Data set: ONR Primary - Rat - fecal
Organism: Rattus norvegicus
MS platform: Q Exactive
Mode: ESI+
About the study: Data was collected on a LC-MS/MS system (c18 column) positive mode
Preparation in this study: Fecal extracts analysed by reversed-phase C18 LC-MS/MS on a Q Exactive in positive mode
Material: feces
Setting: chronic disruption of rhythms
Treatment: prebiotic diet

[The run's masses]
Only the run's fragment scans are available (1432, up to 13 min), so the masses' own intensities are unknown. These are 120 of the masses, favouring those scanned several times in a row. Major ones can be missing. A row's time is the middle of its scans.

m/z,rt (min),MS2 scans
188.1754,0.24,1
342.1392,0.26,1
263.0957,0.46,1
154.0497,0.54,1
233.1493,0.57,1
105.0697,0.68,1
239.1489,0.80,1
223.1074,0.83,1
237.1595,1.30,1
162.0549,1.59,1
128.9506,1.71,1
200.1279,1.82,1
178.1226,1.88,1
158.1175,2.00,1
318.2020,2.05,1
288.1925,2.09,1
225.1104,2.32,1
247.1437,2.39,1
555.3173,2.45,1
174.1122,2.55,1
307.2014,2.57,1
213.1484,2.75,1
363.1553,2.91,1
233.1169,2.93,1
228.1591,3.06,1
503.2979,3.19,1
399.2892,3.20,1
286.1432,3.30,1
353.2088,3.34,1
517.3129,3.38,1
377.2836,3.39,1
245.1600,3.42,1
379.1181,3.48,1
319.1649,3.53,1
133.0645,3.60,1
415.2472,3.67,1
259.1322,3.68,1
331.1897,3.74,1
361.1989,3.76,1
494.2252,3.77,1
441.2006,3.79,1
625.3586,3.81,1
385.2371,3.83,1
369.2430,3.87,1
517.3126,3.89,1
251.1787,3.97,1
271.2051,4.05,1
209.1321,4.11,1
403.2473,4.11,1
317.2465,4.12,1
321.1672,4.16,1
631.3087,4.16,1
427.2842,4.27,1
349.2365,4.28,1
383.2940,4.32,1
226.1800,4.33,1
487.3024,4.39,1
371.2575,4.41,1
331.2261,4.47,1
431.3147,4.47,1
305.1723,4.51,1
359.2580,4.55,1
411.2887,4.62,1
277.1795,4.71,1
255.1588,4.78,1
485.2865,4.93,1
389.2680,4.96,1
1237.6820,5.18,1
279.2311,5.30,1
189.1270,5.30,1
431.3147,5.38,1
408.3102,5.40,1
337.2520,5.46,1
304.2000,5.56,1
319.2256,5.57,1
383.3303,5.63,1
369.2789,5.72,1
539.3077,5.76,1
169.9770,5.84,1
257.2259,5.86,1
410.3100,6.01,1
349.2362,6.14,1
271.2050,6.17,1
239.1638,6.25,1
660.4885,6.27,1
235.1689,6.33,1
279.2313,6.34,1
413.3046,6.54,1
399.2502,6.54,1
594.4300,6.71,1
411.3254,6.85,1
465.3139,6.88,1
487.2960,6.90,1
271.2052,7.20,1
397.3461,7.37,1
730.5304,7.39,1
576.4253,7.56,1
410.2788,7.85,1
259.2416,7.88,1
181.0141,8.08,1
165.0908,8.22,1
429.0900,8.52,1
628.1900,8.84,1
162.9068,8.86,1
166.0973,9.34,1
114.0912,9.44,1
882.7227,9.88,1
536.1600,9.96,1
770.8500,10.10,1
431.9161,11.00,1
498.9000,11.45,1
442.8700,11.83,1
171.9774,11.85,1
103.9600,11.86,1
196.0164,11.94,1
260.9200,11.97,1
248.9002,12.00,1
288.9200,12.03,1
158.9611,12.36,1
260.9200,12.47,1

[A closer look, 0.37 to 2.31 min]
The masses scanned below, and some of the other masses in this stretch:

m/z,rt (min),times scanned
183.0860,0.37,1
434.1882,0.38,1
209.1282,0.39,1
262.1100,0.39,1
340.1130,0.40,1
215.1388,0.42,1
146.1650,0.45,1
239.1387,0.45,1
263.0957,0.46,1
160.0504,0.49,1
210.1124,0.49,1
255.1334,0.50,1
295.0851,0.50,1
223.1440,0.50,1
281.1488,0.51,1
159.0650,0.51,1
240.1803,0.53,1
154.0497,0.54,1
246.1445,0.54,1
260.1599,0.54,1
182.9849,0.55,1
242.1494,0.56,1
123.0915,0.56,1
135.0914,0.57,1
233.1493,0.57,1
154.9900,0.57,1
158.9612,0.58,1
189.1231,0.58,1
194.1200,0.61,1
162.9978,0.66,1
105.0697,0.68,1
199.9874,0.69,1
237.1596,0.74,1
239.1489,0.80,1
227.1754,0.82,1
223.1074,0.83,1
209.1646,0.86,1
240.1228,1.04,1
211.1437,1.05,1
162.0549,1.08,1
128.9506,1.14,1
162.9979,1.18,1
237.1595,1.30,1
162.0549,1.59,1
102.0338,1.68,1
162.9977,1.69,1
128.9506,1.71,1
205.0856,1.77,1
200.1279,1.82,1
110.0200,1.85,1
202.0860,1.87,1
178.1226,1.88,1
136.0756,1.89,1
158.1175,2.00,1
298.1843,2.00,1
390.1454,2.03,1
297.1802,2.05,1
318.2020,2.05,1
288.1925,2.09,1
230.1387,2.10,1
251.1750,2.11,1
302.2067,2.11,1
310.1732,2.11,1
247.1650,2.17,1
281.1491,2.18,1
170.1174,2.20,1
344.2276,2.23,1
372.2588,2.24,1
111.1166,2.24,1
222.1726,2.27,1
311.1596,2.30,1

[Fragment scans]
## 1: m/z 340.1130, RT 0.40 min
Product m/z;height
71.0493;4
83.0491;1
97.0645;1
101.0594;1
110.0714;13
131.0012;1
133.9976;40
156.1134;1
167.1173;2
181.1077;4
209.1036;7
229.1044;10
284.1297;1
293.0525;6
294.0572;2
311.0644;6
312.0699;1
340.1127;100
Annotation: By mass alone: 110.0714 C5H8N3+, 71.0493 C4H7O+. Often a marker: 110.0714 (histidine immonium); isomers are possible.

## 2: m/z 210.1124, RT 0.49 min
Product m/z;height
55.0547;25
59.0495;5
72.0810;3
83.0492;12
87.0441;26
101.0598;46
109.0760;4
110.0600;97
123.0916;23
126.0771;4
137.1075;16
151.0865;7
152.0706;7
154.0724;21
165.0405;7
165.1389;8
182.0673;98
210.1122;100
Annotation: Ion C11H16NO3+, likely [M+H]+ of C11H15NO3; structure open. Confidence 0.81.
Annotated peaks:
m/z 55.0547 C4H7+
m/z 59.0495 C3H7O+
m/z 83.0492 C5H7O+
m/z 87.0441 C4H7O2+
m/z 101.0598 C5H9O2+
m/z 110.0600 C6H8NO+
m/z 152.0706 C8H10NO2+
m/z 210.1122 C11H16NO3+ precursor

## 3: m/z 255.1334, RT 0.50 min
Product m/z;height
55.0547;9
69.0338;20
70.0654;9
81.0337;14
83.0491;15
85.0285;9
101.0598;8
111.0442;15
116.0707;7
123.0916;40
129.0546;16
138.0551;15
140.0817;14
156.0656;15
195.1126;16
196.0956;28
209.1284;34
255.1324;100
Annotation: [M+H]+ of C12H18N2O4; a weak lead is CC(C)C(NC(=O)CNCc1ccco1)C(=O)O or something close to it. Confidence 0.52.
Annotated peaks:
m/z 55.0547 C4H7+
m/z 69.0338 C4H5O+
m/z 70.0654 C4H8N+
m/z 81.0337 C5H5O+
m/z 83.0491 C5H7O+
m/z 85.0285 C4H5O2+
m/z 101.0598 C5H9O2+
m/z 111.0442 C6H7O2+
m/z 116.0707 C5H10NO2+
m/z 123.0916 C7H11N2+
m/z 129.0546 C6H9O3+
m/z 138.0551 C7H8NO2+
m/z 156.0656 C7H10NO3+
m/z 195.1126 C10H15N2O2+
m/z 209.1284 C11H17N2O2+
m/z 255.1324 C12H19N2O4+ precursor
Ranked candidates for C12H18N2O4 [M+H]+:
CC(C)C(NC(=O)CNCc1ccco1)C(=O)O (23%)
CC(=O)NCCCC(NCc1ccco1)C(=O)O (in silico) (4%)
other (73%)

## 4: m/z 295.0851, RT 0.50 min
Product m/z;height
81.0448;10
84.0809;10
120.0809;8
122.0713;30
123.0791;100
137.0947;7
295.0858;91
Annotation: Ion C12H15N4O3S+, likely [M+H]+ of C12H14N4O3S; structure open. Confidence 0.72.
Annotated peaks:
m/z 81.0448 C4H5N2+
m/z 84.0809 C5H10N+
m/z 120.0809 C8H10N+
m/z 122.0713 C6H8N3+
m/z 123.0791 C6H9N3+•
m/z 295.0858 C12H15N4O3S+ precursor
Ranked candidates for C12H14N4O3S [M+H]+:
Cc1ncc(Cn2c(C)c(CC(=O)O)sc2=O)c(N)n1 (in silico) (13%)
other (87%)

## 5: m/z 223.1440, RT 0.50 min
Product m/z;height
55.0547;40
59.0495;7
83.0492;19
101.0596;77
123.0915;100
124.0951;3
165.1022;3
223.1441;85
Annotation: Best ion formula, uncertain: C12H19N2O2+. Confidence 0.84.
Annotated peaks:
m/z 55.0547 C4H7+
m/z 59.0495 C3H7O+
m/z 83.0492 C5H7O+
m/z 101.0596 C5H9O2+
m/z 123.0915 C7H11N2+
m/z 223.1441 C12H19N2O2+ precursor

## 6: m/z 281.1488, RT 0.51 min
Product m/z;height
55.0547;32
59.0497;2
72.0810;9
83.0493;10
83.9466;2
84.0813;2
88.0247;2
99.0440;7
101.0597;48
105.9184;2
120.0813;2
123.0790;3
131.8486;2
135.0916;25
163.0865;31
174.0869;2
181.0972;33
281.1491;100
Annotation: Best ion formula, uncertain: C14H21N2O4+. Another ion of the same compound would help confirm this. Confidence 0.90.
Annotated peaks:
m/z 55.0547 C4H7+
m/z 59.0497 C3H7O+
m/z 72.0810 C4H10N+
m/z 83.0493 C5H7O+
m/z 99.0440 C5H7O2+
m/z 101.0597 C5H9O2+
m/z 135.0916 C8H11N2+
m/z 163.0865 C9H11N2O+
m/z 181.0972 C9H13N2O2+
m/z 281.1491 C14H21N2O4+ precursor

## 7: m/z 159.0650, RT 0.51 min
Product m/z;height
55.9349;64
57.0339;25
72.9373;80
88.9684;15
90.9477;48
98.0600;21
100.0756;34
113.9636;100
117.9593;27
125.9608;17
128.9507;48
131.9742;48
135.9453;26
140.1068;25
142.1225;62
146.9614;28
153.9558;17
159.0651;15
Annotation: By mass alone: 98.0600 C5H8NO+, 57.0339 C3H5O+.

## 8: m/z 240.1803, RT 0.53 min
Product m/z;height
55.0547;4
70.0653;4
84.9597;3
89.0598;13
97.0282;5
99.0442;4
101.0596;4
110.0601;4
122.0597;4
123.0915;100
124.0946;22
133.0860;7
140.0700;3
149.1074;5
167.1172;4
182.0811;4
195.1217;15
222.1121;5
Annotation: Best ion formula, uncertain: C10H26NO5+. The call may need more than this one scan.

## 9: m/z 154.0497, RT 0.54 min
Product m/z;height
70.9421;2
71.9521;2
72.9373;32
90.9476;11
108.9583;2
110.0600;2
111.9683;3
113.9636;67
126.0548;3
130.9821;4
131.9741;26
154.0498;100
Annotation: Likely inorganic or metal-containing ion. Confidence 0.80.

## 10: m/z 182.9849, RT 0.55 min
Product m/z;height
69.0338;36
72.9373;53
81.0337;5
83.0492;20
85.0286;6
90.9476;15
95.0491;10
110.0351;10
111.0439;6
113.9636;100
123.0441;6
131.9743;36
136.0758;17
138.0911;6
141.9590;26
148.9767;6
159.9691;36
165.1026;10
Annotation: Reads as iron adduct ion (FeC5H7N2O2+). Confidence 0.94.

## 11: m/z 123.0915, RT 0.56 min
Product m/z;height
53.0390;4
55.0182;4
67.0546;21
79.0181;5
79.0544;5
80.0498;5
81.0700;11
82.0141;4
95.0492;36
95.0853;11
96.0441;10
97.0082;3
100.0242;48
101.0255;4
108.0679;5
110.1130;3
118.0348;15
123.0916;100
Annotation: Best ion formula, uncertain: C7H11N2+. This scan alone may not settle the call.

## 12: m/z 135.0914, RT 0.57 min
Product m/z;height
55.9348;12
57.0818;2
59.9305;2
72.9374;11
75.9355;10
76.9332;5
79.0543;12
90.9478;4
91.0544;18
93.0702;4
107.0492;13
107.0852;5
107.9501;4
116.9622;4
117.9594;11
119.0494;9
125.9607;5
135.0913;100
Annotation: Ion formula C8H11N2+; adduct and structure open.

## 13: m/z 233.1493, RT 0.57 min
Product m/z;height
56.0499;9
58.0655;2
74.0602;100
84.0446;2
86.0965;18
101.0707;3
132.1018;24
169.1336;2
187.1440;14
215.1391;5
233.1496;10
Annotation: Ion C10H21N2O4+, likely [M+H]+ of C10H20N2O4; structure open. Confidence 0.99.
Annotated peaks:
m/z 56.0499 C3H6N+
m/z 74.0602 C3H8NO+
m/z 86.0965 C5H12N+
m/z 132.1018 C6H14NO2+
m/z 187.1440 C9H19N2O2+
m/z 215.1391 C10H19N2O3+
m/z 233.1496 C10H21N2O4+ precursor

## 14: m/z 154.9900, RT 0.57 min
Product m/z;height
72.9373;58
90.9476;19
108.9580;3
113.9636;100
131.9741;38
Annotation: Likely inorganic or metal-containing ion. Confidence 0.80.

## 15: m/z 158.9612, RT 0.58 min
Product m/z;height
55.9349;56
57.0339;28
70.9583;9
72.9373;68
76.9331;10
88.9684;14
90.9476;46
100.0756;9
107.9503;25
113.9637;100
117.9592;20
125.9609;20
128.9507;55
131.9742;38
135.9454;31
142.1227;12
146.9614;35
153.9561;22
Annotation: Likely inorganic or metal-containing ion. Confidence 0.80.

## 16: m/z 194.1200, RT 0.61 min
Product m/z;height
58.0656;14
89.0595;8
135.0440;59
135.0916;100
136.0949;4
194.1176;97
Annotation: Ion C11H16NO2+, likely [M+H]+ of C11H15NO2; structure open.

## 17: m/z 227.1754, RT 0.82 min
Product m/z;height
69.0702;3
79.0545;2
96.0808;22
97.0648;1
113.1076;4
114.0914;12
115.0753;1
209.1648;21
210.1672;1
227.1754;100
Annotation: Ion formula C12H23N2O2+; adduct and structure open. Confidence 0.99.
Annotated peaks:
m/z 69.0702 C5H9+
m/z 79.0545 C6H7+
m/z 96.0808 C6H10N+
m/z 97.0648 C6H9O+
m/z 113.1076 C6H13N2+
m/z 114.0914 C6H12NO+
m/z 209.1648 C12H21N2O+
m/z 227.1754 C12H23N2O2+ precursor

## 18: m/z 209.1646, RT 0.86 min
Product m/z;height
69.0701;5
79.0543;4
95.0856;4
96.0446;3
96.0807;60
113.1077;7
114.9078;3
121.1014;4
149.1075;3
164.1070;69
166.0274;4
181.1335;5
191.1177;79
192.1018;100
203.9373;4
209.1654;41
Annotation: Ion formula C12H21N2O+; adduct and structure open. Another ion of the same compound would help confirm this.

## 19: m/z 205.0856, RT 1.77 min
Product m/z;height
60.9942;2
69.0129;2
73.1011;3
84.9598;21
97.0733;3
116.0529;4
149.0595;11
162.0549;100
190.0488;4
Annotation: Best ion formula, uncertain: C12H13O3+. May be an in-source fragment. Much of the strong signal is not assigned to this ion.

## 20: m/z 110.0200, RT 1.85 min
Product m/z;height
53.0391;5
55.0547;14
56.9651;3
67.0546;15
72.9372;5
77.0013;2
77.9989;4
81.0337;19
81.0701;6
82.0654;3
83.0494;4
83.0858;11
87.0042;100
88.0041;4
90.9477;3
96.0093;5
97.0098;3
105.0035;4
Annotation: Likely inorganic or metal-containing ion. This scan alone may not settle the call. Confidence 0.90.

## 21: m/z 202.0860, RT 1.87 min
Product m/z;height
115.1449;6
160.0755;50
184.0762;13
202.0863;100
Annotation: Ion C12H12NO2+, likely [M+H]+ of C12H11NO2; structure open. Confidence 0.82.
Annotated peaks:
m/z 160.0755 C10H10NO+
m/z 184.0762 C12H10NO+
m/z 202.0863 C12H12NO2+ precursor
Ranked candidates for C12H11NO2 [M+H]+:
N-(2-methylchromen-4-ylidene)acetamide, CC(=O)N=c1cc(C)oc2ccccc12 (14%)
(3-methylisoquinolin-1-yl) acetate, CC(=O)Oc1nc(C)cc2ccccc12 (5%)
1-acetyl-2-methylquinolin-4-one, CC(=O)n1c(C)cc(=O)c2ccccc21 (5%)
CC(=O)Nc1cccc2ccc(O)cc12 (5%)
other (71%)

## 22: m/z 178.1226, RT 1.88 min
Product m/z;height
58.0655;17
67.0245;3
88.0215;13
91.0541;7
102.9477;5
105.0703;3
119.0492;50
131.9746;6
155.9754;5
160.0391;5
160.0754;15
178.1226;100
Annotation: Ion formula C11H16NO+; adduct and structure open. This scan alone may not settle the call. Confidence 0.98.
Annotated peaks:
m/z 58.0655 C3H8N+
m/z 91.0541 C7H7+
m/z 105.0703 C8H9+
m/z 119.0492 C8H7O+
m/z 178.1226 C11H16NO+ precursor
Ranked candidates for C11H16NO [M]+:
trimethyl(phenacyl)azanium, C[N+](C)(C)CC(=O)c1ccccc1 (47%)
other (53%)

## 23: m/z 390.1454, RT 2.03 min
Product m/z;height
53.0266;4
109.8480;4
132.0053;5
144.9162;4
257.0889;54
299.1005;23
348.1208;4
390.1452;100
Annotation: Tentative formulas, best first: C17H25N3NaO4S+, score 0.08.

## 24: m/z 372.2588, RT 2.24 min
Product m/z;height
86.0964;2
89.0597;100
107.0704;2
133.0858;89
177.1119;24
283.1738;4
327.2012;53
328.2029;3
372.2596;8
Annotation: Ion C16H38NO8+, likely [M+NH4]+ of C16H34O8; structure open. Confidence 0.95. Likely class: Organooxygen compounds.
Annotated peaks:
m/z 89.0597 C4H9O2+
m/z 133.0858 C6H13O3+
m/z 177.1119 C8H17O4+
m/z 327.2012 C14H31O8+
m/z 372.2596 C16H38NO8+ precursor
Ranked candidates for C16H34O8 [M+NH4]+:
CCOCCOCCOCCOCCOCCOCCOCCO (20%)
other (80%)

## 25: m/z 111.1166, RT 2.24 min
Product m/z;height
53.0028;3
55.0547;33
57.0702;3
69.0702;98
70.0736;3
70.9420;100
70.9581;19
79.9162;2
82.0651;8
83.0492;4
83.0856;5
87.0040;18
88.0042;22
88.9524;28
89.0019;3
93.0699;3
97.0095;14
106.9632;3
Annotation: Ion formula C8H15+; adduct and structure open. This scan alone may not settle the call. Much of the strong signal is not assigned to this ion.

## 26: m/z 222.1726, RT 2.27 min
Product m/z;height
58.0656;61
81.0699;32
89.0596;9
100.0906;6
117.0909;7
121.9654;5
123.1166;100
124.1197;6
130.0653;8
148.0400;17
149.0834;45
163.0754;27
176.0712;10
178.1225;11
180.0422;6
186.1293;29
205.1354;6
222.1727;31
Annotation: By mass alone: 58.0656 C3H8N+.

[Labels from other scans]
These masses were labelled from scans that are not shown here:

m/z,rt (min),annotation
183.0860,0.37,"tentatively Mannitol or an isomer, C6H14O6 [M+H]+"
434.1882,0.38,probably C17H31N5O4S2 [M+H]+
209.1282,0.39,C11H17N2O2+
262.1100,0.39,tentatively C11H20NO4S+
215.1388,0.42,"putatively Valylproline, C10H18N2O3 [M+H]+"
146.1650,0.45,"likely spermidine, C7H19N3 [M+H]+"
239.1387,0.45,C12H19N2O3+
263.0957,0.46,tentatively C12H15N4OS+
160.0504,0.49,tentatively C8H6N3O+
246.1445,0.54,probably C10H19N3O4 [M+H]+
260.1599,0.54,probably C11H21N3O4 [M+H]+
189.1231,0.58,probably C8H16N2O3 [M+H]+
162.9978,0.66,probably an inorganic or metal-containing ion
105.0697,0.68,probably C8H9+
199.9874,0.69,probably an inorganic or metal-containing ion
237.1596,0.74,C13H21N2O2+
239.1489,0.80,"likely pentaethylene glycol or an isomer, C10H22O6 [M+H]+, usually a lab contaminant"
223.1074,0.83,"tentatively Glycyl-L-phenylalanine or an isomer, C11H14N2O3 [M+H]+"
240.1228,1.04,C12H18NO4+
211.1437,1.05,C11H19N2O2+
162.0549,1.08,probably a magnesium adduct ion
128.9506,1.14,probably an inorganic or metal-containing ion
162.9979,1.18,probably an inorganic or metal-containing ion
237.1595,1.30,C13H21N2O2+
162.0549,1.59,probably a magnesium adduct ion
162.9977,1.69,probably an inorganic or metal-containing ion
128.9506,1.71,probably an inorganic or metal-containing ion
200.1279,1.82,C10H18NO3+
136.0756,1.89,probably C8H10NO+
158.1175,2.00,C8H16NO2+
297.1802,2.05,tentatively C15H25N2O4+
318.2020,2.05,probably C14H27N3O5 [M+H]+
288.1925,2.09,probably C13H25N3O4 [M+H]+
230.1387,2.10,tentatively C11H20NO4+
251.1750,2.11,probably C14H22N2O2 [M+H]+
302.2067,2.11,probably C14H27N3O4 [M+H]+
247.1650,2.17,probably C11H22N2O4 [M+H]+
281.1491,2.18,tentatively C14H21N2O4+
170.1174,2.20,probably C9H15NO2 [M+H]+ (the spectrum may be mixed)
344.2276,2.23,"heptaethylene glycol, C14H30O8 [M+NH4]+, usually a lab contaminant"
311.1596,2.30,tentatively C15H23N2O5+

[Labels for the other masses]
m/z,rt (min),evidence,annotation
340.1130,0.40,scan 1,unlabelled
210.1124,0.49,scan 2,probably C11H15NO3 [M+H]+
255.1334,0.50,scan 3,"tentatively CC(C)C(NC(=O)CNCc1ccco1)C(=O)O or an isomer, C12H18N2O4 [M+H]+"
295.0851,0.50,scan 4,probably C12H14N4O3S [M+H]+
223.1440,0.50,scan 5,tentatively C12H19N2O2+
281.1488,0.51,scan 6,tentatively C14H21N2O4+
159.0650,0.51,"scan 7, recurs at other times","unlabelled (perhaps background, or a peak's tail)"
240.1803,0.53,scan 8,tentatively C10H26NO5+
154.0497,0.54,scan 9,probably an inorganic or metal-containing ion
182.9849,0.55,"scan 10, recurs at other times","probably an iron adduct ion (perhaps background, or a peak's tail)"
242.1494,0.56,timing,probably [M+H-H2O]+ of the molecule that gives 260.1599 (C11H21N3O4)
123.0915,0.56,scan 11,tentatively C7H11N2+
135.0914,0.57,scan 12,probably C8H11N2+
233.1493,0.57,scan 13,probably C10H20N2O4 [M+H]+
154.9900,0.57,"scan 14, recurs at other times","probably an inorganic or metal-containing ion (perhaps background, or a peak's tail)"
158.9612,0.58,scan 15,probably an inorganic or metal-containing ion
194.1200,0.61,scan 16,probably C11H15NO2 [M+H]+
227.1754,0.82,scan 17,C12H23N2O2+
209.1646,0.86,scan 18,probably C12H21N2O+
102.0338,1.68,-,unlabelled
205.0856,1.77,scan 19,tentatively C12H13O3+ (the spectrum may be mixed)
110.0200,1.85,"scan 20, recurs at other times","probably an inorganic or metal-containing ion (perhaps background, or a peak's tail)"
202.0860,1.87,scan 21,probably C12H11NO2 [M+H]+
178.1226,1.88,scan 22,probably C11H16NO+
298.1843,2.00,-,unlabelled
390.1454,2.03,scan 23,unlabelled
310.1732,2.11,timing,probably [M+Na]+ of the molecule that gives 288.1925 (C13H25N3O4)
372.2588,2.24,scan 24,probably C16H34O8 [M+NH4]+
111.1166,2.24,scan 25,probably C8H15+ (the spectrum may be mixed)
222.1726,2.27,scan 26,unlabelled

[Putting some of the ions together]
- At 0.54 min, 2 masses probably come from one molecule, C11H21N3O4: 260.1599 [M+H]+ and 242.1494 [M+H-H2O]+.
- At 2.09 min, 2 masses probably come from one molecule, C13H25N3O4: 288.1925 [M+H]+ and 310.1732 [M+Na]+.